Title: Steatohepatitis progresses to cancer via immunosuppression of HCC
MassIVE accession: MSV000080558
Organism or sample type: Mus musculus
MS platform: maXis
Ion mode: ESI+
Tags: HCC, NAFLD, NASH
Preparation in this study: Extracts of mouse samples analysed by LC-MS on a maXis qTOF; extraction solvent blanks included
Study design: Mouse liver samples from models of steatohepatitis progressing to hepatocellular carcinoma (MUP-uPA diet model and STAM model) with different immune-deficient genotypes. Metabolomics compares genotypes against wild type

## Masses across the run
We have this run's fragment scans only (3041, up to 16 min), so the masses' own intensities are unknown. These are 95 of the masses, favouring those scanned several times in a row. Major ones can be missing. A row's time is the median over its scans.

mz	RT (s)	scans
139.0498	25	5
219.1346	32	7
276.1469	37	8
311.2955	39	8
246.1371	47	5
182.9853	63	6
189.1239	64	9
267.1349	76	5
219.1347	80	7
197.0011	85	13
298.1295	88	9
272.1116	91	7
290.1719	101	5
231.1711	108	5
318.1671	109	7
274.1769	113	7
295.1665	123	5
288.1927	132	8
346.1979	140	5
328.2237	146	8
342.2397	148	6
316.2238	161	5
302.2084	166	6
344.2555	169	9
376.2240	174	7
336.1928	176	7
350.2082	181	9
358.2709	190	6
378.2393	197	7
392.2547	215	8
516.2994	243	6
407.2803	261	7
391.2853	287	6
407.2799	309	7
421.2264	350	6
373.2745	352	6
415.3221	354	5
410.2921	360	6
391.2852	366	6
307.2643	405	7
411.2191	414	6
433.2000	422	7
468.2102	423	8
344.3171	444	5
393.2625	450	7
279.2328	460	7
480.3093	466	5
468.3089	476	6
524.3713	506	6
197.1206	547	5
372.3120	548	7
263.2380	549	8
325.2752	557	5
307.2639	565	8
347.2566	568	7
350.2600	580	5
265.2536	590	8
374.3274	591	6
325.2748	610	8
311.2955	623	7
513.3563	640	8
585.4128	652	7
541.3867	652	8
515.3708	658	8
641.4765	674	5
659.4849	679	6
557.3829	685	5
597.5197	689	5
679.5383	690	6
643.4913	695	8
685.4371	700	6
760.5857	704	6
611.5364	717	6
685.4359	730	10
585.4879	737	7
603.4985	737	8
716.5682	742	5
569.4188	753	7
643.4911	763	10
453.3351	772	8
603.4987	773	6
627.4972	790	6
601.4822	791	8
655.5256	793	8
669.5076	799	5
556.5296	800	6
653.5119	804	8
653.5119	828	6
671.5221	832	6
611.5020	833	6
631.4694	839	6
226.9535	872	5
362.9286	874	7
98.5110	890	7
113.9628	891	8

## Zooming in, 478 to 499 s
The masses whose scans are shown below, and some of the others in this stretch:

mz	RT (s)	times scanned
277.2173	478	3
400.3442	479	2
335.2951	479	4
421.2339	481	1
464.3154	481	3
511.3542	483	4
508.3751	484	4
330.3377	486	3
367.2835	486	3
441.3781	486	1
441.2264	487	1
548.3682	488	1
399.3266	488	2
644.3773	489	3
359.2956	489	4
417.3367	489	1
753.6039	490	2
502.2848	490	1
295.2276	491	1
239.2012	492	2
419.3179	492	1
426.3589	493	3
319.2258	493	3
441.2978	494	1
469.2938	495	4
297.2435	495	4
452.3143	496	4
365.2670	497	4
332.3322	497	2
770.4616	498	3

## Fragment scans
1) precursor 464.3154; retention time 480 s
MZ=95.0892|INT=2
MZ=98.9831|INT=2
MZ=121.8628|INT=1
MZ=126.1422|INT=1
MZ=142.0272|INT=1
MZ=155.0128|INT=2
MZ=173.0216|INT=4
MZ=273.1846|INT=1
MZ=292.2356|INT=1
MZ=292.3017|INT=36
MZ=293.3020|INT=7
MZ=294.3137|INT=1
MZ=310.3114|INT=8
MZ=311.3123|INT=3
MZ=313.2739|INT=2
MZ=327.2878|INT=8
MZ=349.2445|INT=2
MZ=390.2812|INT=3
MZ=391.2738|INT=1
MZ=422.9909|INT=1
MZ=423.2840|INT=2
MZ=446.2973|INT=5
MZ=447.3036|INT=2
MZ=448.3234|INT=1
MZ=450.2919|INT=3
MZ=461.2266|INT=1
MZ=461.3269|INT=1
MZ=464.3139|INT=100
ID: Composition C23H47NO6P+; not identified further. A better scan would help confirm this.

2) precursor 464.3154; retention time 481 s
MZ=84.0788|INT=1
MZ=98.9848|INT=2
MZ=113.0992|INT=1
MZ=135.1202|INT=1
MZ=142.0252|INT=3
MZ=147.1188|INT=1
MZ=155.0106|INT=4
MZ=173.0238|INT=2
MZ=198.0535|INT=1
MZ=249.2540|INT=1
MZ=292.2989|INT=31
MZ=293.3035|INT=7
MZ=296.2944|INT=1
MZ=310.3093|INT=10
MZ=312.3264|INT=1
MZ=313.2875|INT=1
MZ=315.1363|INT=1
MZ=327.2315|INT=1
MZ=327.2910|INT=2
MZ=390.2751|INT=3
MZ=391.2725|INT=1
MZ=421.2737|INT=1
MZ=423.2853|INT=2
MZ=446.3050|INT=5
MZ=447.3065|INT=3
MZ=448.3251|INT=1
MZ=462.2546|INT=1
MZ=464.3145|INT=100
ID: Likely formula C23H46NO6P ([M+H]+, ion C23H47NO6P+).
Structure candidates for C23H46NO6P [M+H]+, most likely first:
- CCCCCC=CCC=CCCCCCCCCNCCOP(=O)(O)OCC(O)CO (in silico): 14%
- other: 86%
Assigned peaks:
- 98.9848 = H4O4P+
- 142.0252 = C2H9NO4P+
- 155.0106 = C3H8O5P+
- 292.2989 = C20H38N+
- 296.2944 = C19H38NO+
- 310.3093 = C20H40NO+
- 390.2751 = C20H41NO4P+ (C3H6O2 lost)
- 423.2853 = C21H44O6P+ (C2H3N lost)
- 464.3145 = C23H47NO6P+ (precursor)

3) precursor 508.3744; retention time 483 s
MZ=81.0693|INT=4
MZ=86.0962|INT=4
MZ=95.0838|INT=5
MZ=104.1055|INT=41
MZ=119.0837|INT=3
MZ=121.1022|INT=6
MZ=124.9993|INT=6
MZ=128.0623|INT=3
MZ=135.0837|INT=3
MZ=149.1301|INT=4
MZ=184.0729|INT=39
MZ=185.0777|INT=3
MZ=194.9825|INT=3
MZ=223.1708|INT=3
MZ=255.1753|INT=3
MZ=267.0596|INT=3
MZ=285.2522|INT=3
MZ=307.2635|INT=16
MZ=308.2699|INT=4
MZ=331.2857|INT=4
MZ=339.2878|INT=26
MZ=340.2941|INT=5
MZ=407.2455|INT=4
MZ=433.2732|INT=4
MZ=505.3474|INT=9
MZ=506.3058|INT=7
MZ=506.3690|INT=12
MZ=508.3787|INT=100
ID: Small ions: 86.0962 C5H12N+, 81.0693 C6H9+.

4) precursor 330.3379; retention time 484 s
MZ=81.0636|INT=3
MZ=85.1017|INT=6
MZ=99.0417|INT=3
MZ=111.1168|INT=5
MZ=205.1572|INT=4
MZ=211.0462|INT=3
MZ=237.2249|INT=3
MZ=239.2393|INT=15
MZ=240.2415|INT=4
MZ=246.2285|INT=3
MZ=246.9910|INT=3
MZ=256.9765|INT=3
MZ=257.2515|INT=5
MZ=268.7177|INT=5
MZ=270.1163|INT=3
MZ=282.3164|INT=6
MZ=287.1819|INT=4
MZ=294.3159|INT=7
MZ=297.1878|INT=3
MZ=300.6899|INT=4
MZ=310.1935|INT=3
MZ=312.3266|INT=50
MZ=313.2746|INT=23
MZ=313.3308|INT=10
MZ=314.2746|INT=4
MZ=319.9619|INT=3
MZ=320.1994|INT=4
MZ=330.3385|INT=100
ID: Precursor loses H2O to 312.3266, 2 H2O to 294.3159. Small ions: 111.1168 C8H15+.

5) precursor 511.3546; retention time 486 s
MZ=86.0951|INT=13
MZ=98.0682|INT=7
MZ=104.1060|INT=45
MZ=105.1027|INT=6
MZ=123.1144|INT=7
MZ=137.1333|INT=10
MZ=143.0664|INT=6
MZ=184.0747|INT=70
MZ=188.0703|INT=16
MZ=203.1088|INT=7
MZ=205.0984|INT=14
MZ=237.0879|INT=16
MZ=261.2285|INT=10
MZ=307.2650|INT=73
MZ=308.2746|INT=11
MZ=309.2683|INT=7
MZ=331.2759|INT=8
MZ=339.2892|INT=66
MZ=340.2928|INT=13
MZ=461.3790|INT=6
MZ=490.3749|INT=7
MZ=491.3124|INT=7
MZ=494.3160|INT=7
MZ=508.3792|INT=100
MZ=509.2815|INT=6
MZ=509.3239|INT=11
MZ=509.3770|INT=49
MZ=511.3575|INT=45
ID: Precursor loses C8H13NO5 to 308.2746. Small ions: 104.1060 C5H14NO+. Possible markers: 104.1060 (choline).

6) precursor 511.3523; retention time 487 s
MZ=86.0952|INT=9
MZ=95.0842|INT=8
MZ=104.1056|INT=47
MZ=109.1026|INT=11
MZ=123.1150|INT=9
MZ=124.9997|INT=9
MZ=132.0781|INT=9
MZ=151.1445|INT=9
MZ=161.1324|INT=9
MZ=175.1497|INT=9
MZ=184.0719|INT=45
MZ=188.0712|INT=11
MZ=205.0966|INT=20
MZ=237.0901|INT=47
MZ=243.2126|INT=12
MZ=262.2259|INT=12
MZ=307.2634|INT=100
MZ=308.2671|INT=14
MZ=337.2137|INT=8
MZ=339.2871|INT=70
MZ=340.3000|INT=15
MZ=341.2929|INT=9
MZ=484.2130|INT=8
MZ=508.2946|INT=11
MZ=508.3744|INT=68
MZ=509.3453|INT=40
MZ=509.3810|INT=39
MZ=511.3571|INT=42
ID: Small ions: 161.1324 C12H17+.

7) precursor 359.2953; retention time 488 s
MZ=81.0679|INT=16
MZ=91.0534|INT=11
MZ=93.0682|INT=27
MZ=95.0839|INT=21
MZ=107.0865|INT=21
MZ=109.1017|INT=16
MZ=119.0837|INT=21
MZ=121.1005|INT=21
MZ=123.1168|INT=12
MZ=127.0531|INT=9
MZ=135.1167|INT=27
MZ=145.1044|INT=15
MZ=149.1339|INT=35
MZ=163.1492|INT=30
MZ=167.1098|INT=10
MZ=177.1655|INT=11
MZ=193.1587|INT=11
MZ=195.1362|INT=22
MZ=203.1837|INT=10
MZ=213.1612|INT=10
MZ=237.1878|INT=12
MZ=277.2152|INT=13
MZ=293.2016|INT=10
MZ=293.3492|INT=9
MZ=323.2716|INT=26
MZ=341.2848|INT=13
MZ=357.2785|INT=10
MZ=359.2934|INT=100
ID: Composition C24H39O2+; not identified further.

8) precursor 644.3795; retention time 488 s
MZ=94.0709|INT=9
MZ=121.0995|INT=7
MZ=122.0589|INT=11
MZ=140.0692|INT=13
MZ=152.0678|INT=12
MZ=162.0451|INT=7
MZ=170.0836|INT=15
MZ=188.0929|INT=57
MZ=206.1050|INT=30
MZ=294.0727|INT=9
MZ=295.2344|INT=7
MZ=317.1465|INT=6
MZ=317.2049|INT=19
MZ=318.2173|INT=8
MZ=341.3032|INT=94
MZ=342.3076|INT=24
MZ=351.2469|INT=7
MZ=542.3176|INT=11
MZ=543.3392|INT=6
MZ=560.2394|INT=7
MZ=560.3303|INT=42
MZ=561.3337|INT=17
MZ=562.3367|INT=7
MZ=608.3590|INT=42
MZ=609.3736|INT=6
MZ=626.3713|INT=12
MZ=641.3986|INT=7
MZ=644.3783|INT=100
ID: Likely formula C29H58NO12P ([M+H]+, ion C29H59NO12P+).
Structure candidates for C29H58NO12P [M+H]+, most likely first:
- CCCCCCCCCCCCCCCCCC(=O)OCC(O)COP(=O)(O)OCCNCC1(O)OCC(O)C(O)C1O: 32%
- CCCCCCCCCCCCCCCCCC(=O)OC(CO)COP(=O)(O)OCCNCC1(O)OCC(O)C(O)C1O: 17%
- other: 51%
Assigned peaks:
- 122.0589 = C7H8NO+
- 140.0692 = C7H10NO2+
- 294.0727 = C10H17NO7P+
- 318.2173 = C16H33NO3P+
- 341.3032 = C21H41O3+
- 644.3783 = C29H59NO12P+ (precursor)

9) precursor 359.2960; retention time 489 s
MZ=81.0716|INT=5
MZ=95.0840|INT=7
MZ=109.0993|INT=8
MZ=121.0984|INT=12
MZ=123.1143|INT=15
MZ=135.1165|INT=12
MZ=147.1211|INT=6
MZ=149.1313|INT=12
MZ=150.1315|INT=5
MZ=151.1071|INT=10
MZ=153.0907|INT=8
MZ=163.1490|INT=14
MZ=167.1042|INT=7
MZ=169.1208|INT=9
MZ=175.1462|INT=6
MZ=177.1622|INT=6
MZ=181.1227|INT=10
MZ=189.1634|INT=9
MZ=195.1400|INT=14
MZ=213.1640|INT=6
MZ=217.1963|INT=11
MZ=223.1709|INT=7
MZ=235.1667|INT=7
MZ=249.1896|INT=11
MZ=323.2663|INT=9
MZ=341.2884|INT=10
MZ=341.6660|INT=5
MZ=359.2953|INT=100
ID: Ion formula probably C24H39O2+.

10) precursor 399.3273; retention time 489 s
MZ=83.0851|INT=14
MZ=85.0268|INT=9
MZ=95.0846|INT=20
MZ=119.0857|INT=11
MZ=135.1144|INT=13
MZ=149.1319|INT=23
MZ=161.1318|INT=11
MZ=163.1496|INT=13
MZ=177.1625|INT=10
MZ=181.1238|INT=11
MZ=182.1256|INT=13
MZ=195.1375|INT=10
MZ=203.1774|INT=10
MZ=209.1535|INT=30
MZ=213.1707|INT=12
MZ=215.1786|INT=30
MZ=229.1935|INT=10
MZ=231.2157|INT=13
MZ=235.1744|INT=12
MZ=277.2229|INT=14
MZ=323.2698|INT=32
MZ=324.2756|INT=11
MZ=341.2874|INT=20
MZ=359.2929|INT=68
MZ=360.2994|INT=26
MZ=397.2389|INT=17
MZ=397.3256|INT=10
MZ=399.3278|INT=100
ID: Small ions: 161.1318 C12H17+, 149.1319 C11H17+, 119.0857 C9H11+, 95.0846 C7H11+, 83.0851 C6H11+.

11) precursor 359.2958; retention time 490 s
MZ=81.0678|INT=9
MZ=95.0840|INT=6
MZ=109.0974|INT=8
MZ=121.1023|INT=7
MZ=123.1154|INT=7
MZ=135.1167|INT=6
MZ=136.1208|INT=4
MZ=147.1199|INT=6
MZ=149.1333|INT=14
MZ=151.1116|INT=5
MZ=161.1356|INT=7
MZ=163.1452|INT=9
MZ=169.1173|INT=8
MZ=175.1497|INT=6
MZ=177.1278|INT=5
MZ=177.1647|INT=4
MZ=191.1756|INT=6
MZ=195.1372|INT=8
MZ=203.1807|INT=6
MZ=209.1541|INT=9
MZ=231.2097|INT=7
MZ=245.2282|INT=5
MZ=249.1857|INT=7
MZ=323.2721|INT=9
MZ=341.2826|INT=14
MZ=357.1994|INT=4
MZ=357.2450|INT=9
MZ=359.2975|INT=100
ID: Precursor loses H2O to 341.2826, 2 H2O to 323.2721. Small ions: 151.1116 C10H15O+, 135.1167 C10H15+.

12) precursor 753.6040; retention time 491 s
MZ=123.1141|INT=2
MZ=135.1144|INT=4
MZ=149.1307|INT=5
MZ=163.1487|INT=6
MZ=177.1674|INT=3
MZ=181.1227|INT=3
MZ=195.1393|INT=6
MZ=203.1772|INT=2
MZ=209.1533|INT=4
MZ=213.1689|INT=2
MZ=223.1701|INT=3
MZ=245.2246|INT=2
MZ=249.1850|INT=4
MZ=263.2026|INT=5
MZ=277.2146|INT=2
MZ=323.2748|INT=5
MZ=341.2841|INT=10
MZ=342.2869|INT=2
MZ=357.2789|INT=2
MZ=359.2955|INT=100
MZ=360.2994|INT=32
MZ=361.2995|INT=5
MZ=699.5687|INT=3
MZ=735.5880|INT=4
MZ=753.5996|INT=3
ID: Ion formula probably C48H81O6+. A better scan would help confirm this.

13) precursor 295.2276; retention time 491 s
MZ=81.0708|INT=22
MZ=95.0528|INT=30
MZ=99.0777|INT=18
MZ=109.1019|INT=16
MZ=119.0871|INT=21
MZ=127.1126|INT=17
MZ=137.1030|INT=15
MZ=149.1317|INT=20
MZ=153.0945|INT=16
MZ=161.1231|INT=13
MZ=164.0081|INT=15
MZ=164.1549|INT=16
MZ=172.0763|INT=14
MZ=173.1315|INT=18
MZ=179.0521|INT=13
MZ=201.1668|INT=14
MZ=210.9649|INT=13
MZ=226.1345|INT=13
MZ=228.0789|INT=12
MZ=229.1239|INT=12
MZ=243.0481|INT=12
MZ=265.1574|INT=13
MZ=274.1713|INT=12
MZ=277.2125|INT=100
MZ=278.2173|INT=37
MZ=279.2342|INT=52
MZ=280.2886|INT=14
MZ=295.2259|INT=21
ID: Ion formula probably C18H31O3+. Some main peaks are unassigned, so the spectrum may be mixed.

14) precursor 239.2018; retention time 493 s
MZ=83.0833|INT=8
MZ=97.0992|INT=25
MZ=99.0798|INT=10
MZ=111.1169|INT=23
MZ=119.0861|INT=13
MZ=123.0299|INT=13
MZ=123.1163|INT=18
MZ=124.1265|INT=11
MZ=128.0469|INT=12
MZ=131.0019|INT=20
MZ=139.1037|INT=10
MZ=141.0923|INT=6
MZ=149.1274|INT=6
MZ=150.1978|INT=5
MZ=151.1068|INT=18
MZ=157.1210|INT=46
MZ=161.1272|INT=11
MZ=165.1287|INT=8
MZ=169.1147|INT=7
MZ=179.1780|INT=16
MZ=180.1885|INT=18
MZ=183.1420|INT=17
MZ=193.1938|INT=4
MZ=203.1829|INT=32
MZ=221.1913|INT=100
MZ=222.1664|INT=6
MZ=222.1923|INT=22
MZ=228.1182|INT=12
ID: Ion formula probably C15H27O2+. A better scan would help confirm this.

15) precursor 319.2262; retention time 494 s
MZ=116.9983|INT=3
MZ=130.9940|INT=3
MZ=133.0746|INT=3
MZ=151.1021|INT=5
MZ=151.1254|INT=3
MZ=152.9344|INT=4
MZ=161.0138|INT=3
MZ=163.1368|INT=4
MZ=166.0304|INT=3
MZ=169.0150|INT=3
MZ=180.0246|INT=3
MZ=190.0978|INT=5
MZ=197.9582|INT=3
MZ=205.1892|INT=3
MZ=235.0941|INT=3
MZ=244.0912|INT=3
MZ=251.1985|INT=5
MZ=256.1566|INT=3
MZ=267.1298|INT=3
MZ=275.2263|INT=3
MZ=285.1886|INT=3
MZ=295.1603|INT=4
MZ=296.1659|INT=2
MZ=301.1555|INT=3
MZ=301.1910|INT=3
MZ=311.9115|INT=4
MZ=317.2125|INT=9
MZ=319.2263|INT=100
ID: Ion formula probably C20H31O3+. A better scan would help confirm this.

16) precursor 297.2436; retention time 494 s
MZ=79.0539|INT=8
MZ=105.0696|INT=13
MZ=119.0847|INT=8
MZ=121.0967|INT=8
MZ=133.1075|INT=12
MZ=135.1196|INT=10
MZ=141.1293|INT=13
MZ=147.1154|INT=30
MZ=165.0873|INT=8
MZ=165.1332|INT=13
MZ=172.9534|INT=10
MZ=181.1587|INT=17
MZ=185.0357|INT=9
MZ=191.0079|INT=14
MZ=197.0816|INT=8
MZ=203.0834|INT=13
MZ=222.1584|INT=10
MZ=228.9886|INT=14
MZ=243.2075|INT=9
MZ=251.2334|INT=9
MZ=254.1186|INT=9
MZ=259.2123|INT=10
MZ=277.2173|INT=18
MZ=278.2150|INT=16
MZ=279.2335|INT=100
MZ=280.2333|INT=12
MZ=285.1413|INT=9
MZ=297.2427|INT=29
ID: Ion formula probably C18H33O3+.

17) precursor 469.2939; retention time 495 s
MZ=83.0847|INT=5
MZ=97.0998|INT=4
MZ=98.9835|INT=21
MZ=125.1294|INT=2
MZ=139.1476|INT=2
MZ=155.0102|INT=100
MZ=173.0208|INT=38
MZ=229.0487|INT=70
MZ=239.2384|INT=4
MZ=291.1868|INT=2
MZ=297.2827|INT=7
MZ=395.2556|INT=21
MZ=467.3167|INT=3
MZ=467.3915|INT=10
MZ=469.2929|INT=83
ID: Lipid LPG O-16:1 (C22H45O8P, [M+H]+); chains and positions are not fixed.
Assigned peaks:
- 83.0847 = C6H11+
- 98.9835 = H4O4P+
- 155.0102 = C3H8O5P+
- 173.0208 = C3H10O6P+
- 395.2556 = C19H40O6P+ (C3H6O2 lost)
- 469.2929 = C22H46O8P+ (precursor)

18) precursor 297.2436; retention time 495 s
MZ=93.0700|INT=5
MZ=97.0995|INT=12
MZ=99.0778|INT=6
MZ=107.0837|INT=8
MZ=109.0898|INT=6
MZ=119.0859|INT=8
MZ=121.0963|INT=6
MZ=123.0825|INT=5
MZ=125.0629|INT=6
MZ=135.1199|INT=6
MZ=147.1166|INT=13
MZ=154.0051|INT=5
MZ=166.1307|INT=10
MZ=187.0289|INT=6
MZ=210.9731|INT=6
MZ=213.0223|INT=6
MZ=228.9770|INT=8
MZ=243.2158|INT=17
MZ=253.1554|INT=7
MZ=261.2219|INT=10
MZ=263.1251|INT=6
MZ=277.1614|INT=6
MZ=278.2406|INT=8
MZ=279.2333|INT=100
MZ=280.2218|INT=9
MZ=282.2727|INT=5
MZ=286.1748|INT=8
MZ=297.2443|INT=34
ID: Composition C18H33O3+; not identified further.

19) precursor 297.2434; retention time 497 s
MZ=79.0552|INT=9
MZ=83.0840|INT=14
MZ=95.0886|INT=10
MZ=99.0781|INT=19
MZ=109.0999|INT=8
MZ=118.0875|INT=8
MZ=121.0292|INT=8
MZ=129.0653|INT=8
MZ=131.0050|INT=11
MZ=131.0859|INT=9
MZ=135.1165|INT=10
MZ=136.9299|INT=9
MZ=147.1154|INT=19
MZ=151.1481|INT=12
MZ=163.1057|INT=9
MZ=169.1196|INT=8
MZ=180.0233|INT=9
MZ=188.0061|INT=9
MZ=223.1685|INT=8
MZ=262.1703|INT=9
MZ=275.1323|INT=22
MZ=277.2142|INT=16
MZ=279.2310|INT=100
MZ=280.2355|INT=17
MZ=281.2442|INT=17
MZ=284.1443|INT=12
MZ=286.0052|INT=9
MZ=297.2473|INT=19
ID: Composition C18H33O3+; not identified further.

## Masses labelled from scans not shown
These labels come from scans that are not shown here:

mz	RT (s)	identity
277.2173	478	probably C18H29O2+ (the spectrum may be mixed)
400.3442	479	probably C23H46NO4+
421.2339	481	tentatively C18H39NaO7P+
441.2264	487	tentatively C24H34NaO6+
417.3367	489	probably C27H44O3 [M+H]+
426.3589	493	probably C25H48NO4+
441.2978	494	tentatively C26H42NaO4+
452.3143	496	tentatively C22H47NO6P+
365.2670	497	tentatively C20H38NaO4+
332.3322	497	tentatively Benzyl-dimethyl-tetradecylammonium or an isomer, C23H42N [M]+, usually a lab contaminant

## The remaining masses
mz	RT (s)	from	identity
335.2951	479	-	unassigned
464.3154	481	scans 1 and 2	probably C23H46NO6P [M+H]+
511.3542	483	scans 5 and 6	unassigned
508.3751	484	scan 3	unassigned
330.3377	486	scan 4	unassigned
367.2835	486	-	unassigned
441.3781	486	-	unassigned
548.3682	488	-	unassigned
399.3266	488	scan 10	unassigned
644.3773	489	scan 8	probably C29H58NO12P [M+H]+
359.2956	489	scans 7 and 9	probably C24H39O2+
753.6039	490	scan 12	tentatively C48H81O6+
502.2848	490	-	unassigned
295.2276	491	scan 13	tentatively C18H31O3+ (the spectrum may be mixed)
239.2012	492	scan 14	tentatively C15H27O2+
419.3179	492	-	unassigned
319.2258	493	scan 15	tentatively C20H31O3+
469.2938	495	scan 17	LPG O-16:1, C22H45O8P [M+H]+
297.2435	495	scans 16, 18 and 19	tentatively C18H33O3+
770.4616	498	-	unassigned